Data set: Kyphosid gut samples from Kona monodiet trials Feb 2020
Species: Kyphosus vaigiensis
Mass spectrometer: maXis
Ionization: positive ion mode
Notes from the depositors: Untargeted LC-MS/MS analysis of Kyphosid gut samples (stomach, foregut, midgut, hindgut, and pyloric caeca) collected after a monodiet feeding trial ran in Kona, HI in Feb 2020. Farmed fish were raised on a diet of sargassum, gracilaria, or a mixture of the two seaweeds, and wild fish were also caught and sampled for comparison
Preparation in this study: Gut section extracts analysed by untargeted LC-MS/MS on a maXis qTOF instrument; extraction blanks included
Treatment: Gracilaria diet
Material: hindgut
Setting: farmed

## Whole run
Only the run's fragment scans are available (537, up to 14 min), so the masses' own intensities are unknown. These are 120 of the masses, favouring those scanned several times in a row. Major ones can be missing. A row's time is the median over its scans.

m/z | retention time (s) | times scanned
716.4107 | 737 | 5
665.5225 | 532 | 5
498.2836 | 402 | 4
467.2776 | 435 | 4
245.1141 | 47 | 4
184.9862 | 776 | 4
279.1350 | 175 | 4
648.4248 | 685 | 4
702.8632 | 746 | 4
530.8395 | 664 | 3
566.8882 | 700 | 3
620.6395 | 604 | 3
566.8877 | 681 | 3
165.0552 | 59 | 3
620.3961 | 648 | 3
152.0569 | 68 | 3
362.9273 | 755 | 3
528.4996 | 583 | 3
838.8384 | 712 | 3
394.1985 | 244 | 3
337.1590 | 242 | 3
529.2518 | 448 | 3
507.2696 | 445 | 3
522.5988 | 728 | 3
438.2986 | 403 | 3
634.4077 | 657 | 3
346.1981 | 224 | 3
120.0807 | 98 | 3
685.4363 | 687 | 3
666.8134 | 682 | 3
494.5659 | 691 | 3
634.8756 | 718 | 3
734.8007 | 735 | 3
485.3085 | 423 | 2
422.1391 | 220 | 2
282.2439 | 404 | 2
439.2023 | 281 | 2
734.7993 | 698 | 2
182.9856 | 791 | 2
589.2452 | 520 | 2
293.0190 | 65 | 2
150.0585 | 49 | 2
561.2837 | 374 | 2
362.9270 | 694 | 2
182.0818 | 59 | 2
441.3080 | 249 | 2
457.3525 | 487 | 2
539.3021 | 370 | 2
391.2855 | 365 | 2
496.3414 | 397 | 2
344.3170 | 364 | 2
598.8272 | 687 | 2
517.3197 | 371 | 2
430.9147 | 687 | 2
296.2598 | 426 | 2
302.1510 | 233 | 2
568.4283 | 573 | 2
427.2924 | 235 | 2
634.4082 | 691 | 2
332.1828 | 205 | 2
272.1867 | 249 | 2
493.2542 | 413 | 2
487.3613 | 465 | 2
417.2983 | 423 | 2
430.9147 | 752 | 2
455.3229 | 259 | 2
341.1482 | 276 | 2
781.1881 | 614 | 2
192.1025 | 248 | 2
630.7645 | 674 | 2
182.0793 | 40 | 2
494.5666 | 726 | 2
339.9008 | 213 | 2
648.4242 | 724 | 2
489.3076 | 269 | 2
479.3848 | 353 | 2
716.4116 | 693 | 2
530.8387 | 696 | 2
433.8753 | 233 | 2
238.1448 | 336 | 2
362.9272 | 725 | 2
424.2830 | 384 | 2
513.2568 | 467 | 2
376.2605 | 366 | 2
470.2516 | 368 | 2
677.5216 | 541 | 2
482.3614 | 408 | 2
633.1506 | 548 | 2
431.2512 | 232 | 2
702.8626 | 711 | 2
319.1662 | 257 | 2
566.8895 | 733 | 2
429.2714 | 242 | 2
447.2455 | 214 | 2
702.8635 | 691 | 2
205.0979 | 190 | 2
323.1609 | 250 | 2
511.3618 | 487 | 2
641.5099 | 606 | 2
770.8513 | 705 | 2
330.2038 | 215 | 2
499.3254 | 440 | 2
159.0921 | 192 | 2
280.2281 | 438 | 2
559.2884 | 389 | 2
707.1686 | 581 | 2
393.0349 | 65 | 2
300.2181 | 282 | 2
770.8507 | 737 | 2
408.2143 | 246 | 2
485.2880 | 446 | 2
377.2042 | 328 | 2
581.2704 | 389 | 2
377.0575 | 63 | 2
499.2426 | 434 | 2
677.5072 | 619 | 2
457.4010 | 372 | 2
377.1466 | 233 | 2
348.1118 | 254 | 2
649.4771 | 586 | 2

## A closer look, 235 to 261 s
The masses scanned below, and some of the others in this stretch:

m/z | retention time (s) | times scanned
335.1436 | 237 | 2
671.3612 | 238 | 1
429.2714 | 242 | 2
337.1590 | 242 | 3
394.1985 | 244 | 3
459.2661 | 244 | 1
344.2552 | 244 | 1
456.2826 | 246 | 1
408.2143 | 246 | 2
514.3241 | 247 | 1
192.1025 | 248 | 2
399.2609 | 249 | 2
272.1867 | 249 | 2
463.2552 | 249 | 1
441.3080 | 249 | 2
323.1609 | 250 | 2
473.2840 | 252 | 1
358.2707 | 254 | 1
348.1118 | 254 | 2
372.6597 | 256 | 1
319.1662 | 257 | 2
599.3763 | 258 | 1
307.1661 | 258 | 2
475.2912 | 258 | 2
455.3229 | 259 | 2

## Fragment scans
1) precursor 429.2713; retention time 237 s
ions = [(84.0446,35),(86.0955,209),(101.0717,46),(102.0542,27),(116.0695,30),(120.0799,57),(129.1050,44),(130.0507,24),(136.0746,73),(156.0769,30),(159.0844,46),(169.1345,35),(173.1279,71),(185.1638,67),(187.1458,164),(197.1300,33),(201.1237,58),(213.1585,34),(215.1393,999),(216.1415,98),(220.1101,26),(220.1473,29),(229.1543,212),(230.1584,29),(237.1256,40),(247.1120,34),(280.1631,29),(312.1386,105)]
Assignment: Ion formula C20H37N4O6+; adduct and structure open. This scan alone may not settle the call. (p = 0.91).
Peak assignments: m/z 229.1543 C11H21N2O3+ | m/z 215.1393 C10H19N2O3+ | m/z 201.1237 C9H17N2O3+ | m/z 185.1638 C10H21N2O+ | m/z 173.1279 C8H17N2O2+ | m/z 120.0799 C8H10N+ | m/z 101.0717 C4H9N2O+ | m/z 86.0955 C5H12N+

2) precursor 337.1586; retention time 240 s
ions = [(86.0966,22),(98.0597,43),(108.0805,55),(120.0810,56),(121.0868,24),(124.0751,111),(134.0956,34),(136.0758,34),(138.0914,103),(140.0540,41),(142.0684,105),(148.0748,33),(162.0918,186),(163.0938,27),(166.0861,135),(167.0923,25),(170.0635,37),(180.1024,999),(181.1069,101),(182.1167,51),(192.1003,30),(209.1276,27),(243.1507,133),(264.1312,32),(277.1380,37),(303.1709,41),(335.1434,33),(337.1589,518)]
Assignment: Best ion formula, uncertain: C17H25N2O3S+. (p = 0.69).
Peak assignments: m/z 337.1589 precursor | m/z 303.1709 C17H23N2O3+ | m/z 182.1167 C10H16NO2+ | m/z 180.1024 C10H14NO2+ | m/z 166.0861 C9H12NO2+ | m/z 162.0918 C10H12NO+ | m/z 142.0684 C7H12NS+ | m/z 138.0914 C8H12NO+ | m/z 124.0751 C7H10NO+ | m/z 120.0810 C8H10N+ | m/z 108.0805 C7H10N+ | m/z 98.0597 C5H8NO+

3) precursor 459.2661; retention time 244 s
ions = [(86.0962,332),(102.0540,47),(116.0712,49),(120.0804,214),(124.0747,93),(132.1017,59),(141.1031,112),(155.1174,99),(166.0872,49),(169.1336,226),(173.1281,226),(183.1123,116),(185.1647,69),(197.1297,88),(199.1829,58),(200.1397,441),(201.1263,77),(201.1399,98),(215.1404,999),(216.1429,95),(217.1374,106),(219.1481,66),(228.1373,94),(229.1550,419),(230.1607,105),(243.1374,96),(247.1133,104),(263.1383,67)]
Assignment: By mass alone: 169.1336 C9H17N2O+, 141.1031 C7H13N2O+, 120.0804 C8H10N+, 86.0962 C5H12N+. Possible markers: 120.0804 (phenylalanine immonium), 86.0962 (leucine or isoleucine immonium). Formula: undetermined. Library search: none.

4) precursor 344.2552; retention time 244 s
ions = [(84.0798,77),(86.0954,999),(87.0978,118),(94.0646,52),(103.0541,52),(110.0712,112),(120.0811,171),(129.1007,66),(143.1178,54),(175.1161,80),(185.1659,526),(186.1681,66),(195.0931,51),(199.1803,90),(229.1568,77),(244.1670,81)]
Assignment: C17H34N3O4+; most likely C17H33N3O4 as [M+H]+. No structure assigned. This scan alone may not settle the call. (p = 0.91).
Peak assignments: m/z 199.1803 C11H23N2O+ | m/z 143.1178 C7H15N2O+ | m/z 120.0811 C8H10N+ | m/z 110.0712 C5H8N3+ | m/z 103.0541 C8H7+ | m/z 94.0646 C6H8N+ | m/z 86.0954 C5H12N+ | m/z 84.0798 C5H10N+

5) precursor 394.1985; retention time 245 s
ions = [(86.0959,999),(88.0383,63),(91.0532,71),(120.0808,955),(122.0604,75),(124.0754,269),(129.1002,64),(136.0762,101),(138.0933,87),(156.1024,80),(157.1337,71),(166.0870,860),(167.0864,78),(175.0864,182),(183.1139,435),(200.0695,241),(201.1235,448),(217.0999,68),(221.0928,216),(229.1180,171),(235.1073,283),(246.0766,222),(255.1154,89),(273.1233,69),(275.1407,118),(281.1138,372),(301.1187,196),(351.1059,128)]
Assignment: C19H28N3O6+; most likely C19H27N3O6 as [M+H]+. No structure assigned. (p = 0.97).
Peak assignments: m/z 301.1187 C16H17N2O4+ | m/z 281.1138 C13H17N2O5+ | m/z 275.1407 C18H17N3+• | m/z 273.1233 C15H17N2O3+ | m/z 246.0766 C13H12NO4+ | m/z 235.1073 C12H15N2O3+ | m/z 229.1180 C10H17N2O4+ | m/z 221.0928 C11H13N2O3+ | m/z 217.0999 C17H13+ | m/z 201.1235 C9H17N2O3+ | m/z 200.0695 C12H10NO2+ | m/z 175.0864 C10H11N2O+ | m/z 166.0870 C9H12NO2+ | m/z 157.1337 C8H17N2O+ | m/z 156.1024 C8H14NO2+ | m/z 136.0762 C8H10NO+ | m/z 124.0754 C7H10NO+ | m/z 122.0604 C7H8NO+ | m/z 120.0808 C8H10N+ | m/z 91.0532 C7H7+ | m/z 88.0383 C3H6NO2+ | m/z 86.0959 C5H12N+

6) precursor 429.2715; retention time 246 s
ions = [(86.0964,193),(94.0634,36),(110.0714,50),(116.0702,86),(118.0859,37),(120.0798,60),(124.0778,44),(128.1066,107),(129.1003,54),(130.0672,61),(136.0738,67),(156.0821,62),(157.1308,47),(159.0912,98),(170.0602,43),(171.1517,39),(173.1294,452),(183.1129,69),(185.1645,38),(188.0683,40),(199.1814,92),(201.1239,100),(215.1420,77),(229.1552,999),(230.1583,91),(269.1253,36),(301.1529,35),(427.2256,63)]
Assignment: C20H37N4O6+; most likely C20H36N4O6 as [M+H]+. No structure assigned. (p = 0.94).
Peak assignments: m/z 229.1552 C11H21N2O3+ | m/z 215.1420 C15H19O+ | m/z 201.1239 C9H17N2O3+ | m/z 199.1814 C11H23N2O+ | m/z 183.1129 C9H15N2O2+ | m/z 170.0602 C11H8NO+ | m/z 159.0912 C10H11N2+ | m/z 128.1066 C7H14NO+ | m/z 120.0798 C8H10N+ | m/z 116.0702 C5H10NO2+ | m/z 110.0714 C5H8N3+ | m/z 86.0964 C5H12N+
Chance of each structure for C20H36N4O6 [M+H]+: CCC(C)C(NC(=O)C1CCCN1C(=O)C(NC(=O)C(N)C(C)O)C(C)C)C(=O)O (in silico) (7%) | CC(C)CC(NC(=O)C1CCCN1C(=O)C(NC(=O)C(N)C(C)O)C(C)C)C(=O)O (in silico) (6%) | none of these (87%)

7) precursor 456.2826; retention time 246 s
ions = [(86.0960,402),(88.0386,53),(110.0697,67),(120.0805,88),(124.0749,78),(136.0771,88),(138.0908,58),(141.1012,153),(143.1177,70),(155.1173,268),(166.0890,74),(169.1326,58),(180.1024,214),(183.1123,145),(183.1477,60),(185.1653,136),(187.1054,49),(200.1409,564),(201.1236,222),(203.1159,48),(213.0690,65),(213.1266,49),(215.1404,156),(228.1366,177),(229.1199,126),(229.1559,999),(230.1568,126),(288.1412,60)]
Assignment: C21H38N5O6+; most likely C21H37N5O6 as [M+H]+. No structure assigned. (p = 0.86).
Peak assignments: m/z 229.1559 C14H19N3+• | m/z 229.1199 C13H15N3O+• | m/z 215.1404 C13H17N3+• | m/z 213.1266 C15H17O+ | m/z 213.0690 C17H9+ | m/z 201.1236 C9H17N2O3+ | m/z 185.1653 C10H21N2O+ | m/z 183.1123 C9H15N2O2+ | m/z 180.1024 C10H14NO2+ | m/z 169.1326 C9H17N2O+ | m/z 155.1173 C8H15N2O+ | m/z 143.1177 C7H15N2O+ | m/z 141.1012 C7H13N2O+ | m/z 138.0908 C8H12NO+ | m/z 124.0749 C7H10NO+ | m/z 120.0805 C8H10N+ | m/z 88.0386 C3H6NO2+ | m/z 86.0960 C5H12N+

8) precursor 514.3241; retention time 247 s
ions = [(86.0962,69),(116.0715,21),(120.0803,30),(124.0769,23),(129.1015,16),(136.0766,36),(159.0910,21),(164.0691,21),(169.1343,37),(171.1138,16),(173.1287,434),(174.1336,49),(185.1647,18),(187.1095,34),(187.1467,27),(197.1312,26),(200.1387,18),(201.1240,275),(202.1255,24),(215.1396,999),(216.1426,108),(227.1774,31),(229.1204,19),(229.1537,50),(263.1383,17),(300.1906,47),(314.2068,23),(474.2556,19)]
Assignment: C24H44N5O7+; most likely C24H43N5O7 as [M+H]+. No structure assigned. This scan alone may not settle the call. (p = 0.82).
Peak assignments: m/z 300.1906 C14H26N3O4+ | m/z 229.1537 C11H21N2O3+ | m/z 215.1396 C10H19N2O3+ | m/z 201.1240 C9H17N2O3+ | m/z 173.1287 C8H17N2O2+ | m/z 86.0962 C5H12N+

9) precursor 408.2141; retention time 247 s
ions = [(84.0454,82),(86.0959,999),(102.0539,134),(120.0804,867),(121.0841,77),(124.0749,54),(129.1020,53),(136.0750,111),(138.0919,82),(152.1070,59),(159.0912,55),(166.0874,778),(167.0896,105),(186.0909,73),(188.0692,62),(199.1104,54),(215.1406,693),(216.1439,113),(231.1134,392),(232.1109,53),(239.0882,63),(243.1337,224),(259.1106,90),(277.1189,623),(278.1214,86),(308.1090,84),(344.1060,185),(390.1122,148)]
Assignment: C20H30N3O6+; most likely C20H29N3O6 as [M+H]+. No structure assigned. (p = 0.98).
Peak assignments: m/z 277.1189 C14H17N2O4+ | m/z 259.1106 C19H15O+ | m/z 243.1337 C11H19N2O4+ | m/z 232.1109 C17H14N+ | m/z 231.1134 C13H15N2O2+ | m/z 215.1406 C13H17N3+• | m/z 186.0909 C12H12NO+ | m/z 159.0912 C10H11N2+ | m/z 152.1070 C9H14NO+ | m/z 138.0919 C8H12NO+ | m/z 136.0750 C8H10NO+ | m/z 129.1020 C6H13N2O+ | m/z 124.0749 C7H10NO+ | m/z 120.0804 C8H10N+ | m/z 102.0539 C4H8NO2+ | m/z 86.0959 C5H12N+
Chance of each structure for C20H29N3O6 [M+H]+: Ile-Glu-Phe, CCC(C)C(N)C(=O)NC(CCC(=O)O)C(=O)NC(Cc1ccccc1)C(=O)O (17%) | Leu-Glu-Phe, CC(C)CC(N)C(=O)NC(CCC(=O)O)C(=O)NC(Cc1ccccc1)C(=O)O (13%) | none of these (70%)

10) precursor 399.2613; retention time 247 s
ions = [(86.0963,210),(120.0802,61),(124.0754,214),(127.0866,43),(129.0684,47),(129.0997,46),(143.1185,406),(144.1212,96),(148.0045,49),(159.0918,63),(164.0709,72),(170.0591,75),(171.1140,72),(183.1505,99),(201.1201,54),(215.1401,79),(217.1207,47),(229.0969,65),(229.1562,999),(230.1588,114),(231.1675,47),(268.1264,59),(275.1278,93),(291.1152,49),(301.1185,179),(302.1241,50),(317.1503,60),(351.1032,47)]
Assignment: C19H35N4O5+; most likely C19H34N4O5 as [M+H]+. No structure assigned.

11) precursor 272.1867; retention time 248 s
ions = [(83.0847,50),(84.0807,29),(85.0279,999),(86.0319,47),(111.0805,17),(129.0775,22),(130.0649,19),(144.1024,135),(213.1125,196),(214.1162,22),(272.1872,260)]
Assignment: Fragments are those of a acylcarnitine. Mass fits CAR 7:1, C14H25NO4, as [M+H]+. Double-bond position and branching are not determined.
Peak assignments: m/z 272.1872 precursor | m/z 213.1125 C11H17O4+ | m/z 144.1024 C7H14NO2+ | m/z 85.0279 C4H5O2+ | m/z 83.0847 C6H11+

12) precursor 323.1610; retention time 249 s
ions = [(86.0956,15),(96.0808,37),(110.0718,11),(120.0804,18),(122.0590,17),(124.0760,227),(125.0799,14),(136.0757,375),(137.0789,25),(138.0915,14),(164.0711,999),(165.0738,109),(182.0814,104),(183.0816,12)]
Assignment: Best ion formula, uncertain: C16H23N2O5+. (p = 0.51).
Peak assignments: m/z 182.0814 C9H12NO3+ | m/z 164.0711 C9H10NO2+ | m/z 136.0757 C8H10NO+ | m/z 124.0760 C7H10NO+

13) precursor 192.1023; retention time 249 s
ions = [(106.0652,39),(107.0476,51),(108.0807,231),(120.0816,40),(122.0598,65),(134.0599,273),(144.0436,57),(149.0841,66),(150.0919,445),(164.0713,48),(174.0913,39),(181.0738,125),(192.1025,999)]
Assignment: Ion formula C11H14NO2+; adduct and structure open. (p = 1.00).
Peak assignments: m/z 192.1025 precursor | m/z 174.0913 C11H12NO+ | m/z 164.0713 C9H10NO2+ | m/z 150.0919 C9H12NO+ | m/z 149.0841 C9H11NO+• | m/z 144.0436 C9H6NO+ | m/z 134.0599 C8H8NO+ | m/z 122.0598 C7H8NO+ | m/z 120.0816 C8H10N+ | m/z 108.0807 C7H10N+ | m/z 106.0652 C7H8N+

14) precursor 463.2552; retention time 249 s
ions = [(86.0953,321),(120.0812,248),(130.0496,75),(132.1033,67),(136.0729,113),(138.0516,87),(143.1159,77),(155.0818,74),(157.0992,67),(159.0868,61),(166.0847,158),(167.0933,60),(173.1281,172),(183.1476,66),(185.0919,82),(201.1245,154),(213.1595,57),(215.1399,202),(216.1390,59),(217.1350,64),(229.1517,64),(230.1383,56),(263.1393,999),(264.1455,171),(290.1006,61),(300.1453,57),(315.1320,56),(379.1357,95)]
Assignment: C23H35N4O6+; most likely C23H34N4O6 as [M+H]+. No structure assigned. (p = 0.94).
Peak assignments: m/z 315.1320 C17H19N2O4+ | m/z 300.1453 C14H22NO6+ | m/z 263.1393 C14H19N2O3+ | m/z 230.1383 C11H20NO4+ | m/z 216.1390 C14H18NO+ | m/z 215.1399 C10H19N2O3+ | m/z 213.1595 C11H21N2O2+ | m/z 185.0919 C8H13N2O3+ | m/z 173.1281 C8H17N2O2+ | m/z 167.0933 C7H11N4O+ | m/z 166.0847 C7H10N4O+• | m/z 159.0868 C5H11N4O2+ | m/z 155.0818 C7H11N2O2+ | m/z 130.0496 C5H8NO3+ | m/z 120.0812 C8H10N+
Chance of each structure for C23H34N4O6 [M+H]+: CC(C)CC(N)C(=O)NC(CO)C(=O)N1CCCC1C(=O)NC(Cc1ccccc1)C(=O)O (in silico) (5%) | CCC(C)C(N)C(=O)NC(CO)C(=O)N1CCCC1C(=O)NC(Cc1ccccc1)C(=O)O (in silico) (5%) | none of these (90%)

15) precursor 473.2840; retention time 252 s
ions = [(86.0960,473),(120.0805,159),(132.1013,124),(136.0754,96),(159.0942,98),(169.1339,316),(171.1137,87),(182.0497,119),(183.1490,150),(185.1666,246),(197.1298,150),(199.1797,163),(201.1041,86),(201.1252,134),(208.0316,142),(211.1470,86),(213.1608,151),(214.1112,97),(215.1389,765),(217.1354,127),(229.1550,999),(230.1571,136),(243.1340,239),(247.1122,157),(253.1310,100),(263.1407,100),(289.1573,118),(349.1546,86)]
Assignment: By mass alone: 169.1339 C9H17N2O+, 120.0805 C8H10N+, 86.0960 C5H12N+. Possible markers: 120.0805 (phenylalanine immonium), 86.0960 (leucine or isoleucine immonium). Formula: undetermined. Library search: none.

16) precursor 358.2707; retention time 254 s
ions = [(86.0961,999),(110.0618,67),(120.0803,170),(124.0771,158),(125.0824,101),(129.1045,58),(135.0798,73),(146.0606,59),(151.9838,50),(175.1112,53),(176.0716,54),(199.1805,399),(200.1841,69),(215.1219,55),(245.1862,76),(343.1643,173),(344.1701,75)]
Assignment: C18H36N3O4+; most likely C18H35N3O4 as [M+H]+. No structure assigned. (p = 0.92).
Peak assignments: m/z 245.1862 C12H25N2O3+ | m/z 199.1805 C11H23N2O+ | m/z 175.1112 C12H15O+ | m/z 146.0606 C9H8NO+ | m/z 135.0798 C9H11O+ | m/z 120.0803 C8H10N+ | m/z 86.0961 C5H12N+
Chance of each structure for C18H35N3O4 [M+H]+: Leu-leu-leu, CC(C)CC(N)C(=O)NC(CC(C)C)C(=O)NC(CC(C)C)C(=O)O (13%) | Leu-Leu-Ile, CCC(C)C(NC(=O)C(CC(C)C)NC(=O)C(N)CC(C)C)C(=O)O (4%) | Ile-Ile-Ile, CCC(C)C(N)C(=O)NC(C(=O)NC(C(=O)O)C(C)CC)C(C)CC (3%) | none of these (80%)

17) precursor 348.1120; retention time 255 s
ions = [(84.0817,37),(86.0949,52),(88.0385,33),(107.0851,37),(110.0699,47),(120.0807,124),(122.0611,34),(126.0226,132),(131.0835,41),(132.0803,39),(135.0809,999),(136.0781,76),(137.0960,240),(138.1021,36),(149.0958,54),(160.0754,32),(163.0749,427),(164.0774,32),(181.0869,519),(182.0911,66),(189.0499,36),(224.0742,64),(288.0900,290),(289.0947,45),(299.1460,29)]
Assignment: Best ion formula, uncertain: C14H22NO7S+. (p = 0.70).
Peak assignments: m/z 288.0900 C12H18NO5S+ | m/z 224.0742 C11H14NO2S+ | m/z 163.0749 C10H11O2+ | m/z 149.0958 C10H13O+ | m/z 137.0960 C9H13O+ | m/z 136.0781 C5H14NOS+ | m/z 135.0809 C9H11O+ | m/z 126.0226 C2H8NO3S+ | m/z 120.0807 C8H10N+

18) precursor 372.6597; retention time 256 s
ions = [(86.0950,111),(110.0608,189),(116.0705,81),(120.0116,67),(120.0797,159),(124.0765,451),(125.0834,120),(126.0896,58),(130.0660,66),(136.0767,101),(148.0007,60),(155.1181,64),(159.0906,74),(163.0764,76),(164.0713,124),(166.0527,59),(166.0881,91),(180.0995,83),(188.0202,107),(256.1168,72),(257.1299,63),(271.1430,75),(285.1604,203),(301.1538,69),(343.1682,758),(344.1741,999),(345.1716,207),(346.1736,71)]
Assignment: By mass alone: 155.1181 C8H15N2O+, 124.0765 C7H10NO+, 116.0705 C5H10NO2+, 110.0608 C6H8NO+. Formula: undetermined. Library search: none.

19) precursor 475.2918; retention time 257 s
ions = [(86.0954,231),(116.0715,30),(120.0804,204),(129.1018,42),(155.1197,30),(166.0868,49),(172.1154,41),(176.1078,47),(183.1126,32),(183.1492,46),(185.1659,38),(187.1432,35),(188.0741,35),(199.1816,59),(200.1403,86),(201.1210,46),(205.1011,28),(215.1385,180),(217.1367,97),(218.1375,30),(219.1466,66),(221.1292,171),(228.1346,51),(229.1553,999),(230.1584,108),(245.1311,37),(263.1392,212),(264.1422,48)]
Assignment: C25H39N4O5+; most likely C25H38N4O5 as [M+H]+. No structure assigned. This scan alone may not settle the call. (p = 0.86).
Peak assignments: m/z 263.1392 C14H19N2O3+ | m/z 229.1553 C11H21N2O3+ | m/z 228.1346 C10H18N3O3+ | m/z 221.1292 C12H17N2O2+ | m/z 215.1385 C10H19N2O3+ | m/z 183.1492 C10H19N2O+ | m/z 176.1078 C11H14NO+ | m/z 166.0868 C9H12NO2+ | m/z 129.1018 C6H13N2O+ | m/z 120.0804 C8H10N+

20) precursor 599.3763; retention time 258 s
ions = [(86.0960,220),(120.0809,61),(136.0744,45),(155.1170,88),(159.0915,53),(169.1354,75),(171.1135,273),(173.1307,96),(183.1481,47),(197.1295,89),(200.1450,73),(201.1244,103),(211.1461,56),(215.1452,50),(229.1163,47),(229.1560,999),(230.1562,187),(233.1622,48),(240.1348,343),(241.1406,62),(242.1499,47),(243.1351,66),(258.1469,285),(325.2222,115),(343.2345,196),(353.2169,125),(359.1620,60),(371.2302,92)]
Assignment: C28H51N6O8+; most likely C28H50N6O8 as [M+H]+. No structure assigned. This scan alone may not settle the call. (p = 0.72).
Peak assignments: m/z 343.2345 C16H31N4O4+ | m/z 242.1499 C11H20N3O3+ | m/z 240.1348 C11H18N3O3+ | m/z 229.1560 C14H19N3+• | m/z 197.1295 C10H17N2O2+ | m/z 171.1135 C8H15N2O2+ | m/z 159.0915 C10H11N2+ | m/z 155.1170 C8H15N2O+ | m/z 120.0809 C8H10N+ | m/z 86.0960 C5H12N+

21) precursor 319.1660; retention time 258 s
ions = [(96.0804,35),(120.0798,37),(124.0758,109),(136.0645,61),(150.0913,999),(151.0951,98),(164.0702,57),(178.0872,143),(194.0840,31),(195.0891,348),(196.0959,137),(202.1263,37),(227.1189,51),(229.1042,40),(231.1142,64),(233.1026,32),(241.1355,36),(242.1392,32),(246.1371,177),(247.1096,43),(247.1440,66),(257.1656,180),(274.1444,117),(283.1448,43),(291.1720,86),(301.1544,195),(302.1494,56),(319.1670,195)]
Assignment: Ion formula C17H23N2O4+; adduct and structure open. (p = 0.97).
Peak assignments: m/z 319.1670 precursor | m/z 301.1544 C17H21N2O3+ | m/z 283.1448 C17H19N2O2+ | m/z 274.1444 C16H20NO3+ | m/z 257.1656 C16H21N2O+ | m/z 247.1440 C14H19N2O2+ | m/z 246.1371 C14H18N2O2+• | m/z 227.1189 C14H15N2O+ | m/z 196.0959 C10H14NO3+ | m/z 195.0891 C10H13NO3+• | m/z 164.0702 C9H10NO2+ | m/z 150.0913 C9H12NO+ | m/z 124.0758 C7H10NO+

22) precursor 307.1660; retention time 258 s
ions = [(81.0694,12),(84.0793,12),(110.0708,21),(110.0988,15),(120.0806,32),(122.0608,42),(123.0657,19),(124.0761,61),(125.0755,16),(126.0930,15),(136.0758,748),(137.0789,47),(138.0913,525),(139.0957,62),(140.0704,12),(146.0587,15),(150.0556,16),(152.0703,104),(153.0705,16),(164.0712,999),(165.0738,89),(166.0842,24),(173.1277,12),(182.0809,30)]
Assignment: Candidate ion formulas, none certain: C16H23N2O4+ 0.63. If right, neutral C16H22N2O4, [M+H]+. If C16H23N2O4+: peaks explained: 164.0712 C9H10NO2+, 152.0703 C8H10NO2+, 138.0913 C8H12NO+, 136.0758 C8H10NO+, 124.0761 C7H10NO+, 122.0608 C7H8NO+. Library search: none.

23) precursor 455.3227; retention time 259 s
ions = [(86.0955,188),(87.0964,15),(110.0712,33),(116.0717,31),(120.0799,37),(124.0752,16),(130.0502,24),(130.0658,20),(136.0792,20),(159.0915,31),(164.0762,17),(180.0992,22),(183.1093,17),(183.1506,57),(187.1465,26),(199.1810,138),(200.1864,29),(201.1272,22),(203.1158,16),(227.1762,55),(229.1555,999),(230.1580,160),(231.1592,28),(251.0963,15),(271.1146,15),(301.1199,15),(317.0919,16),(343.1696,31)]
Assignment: C23H43N4O5+; most likely C23H42N4O5 as [M+H]+. No structure assigned. (p = 0.93). Class: Polypeptides. This scan alone may not settle the call.
Peak assignments: m/z 229.1555 C11H21N2O3+ | m/z 227.1762 C12H23N2O2+ | m/z 199.1810 C11H23N2O+ | m/z 86.0955 C5H12N+

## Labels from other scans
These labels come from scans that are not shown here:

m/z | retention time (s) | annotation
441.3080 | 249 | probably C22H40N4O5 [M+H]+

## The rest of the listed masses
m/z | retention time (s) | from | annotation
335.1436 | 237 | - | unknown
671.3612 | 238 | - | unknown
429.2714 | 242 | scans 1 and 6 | probably C20H36N4O6 [M+H]+
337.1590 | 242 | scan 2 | tentatively C17H25N2O3S+
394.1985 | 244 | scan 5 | probably C19H27N3O6 [M+H]+
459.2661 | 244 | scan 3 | unknown
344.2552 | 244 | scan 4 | probably C17H33N3O4 [M+H]+
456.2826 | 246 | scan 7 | probably C21H37N5O6 [M+H]+
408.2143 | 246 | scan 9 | probably C20H29N3O6 [M+H]+
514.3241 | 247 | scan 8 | probably C24H43N5O7 [M+H]+
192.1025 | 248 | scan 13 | C11H14NO2+
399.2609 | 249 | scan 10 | probably C19H34N4O5 [M+H]+
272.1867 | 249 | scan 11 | CAR 7:1, C14H25NO4 [M+H]+
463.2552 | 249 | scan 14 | probably C23H34N4O6 [M+H]+
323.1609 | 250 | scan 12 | tentatively C16H23N2O5+
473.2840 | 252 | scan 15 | unknown
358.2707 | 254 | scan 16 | probably C18H35N3O4 [M+H]+
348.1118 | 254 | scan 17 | tentatively C14H22NO7S+
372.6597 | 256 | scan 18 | unknown
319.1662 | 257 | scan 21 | C17H23N2O4+
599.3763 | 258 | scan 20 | probably C28H50N6O8 [M+H]+
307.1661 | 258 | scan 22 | unknown
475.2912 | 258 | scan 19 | probably C25H38N4O5 [M+H]+
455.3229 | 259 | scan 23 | probably C23H42N4O5 [M+H]+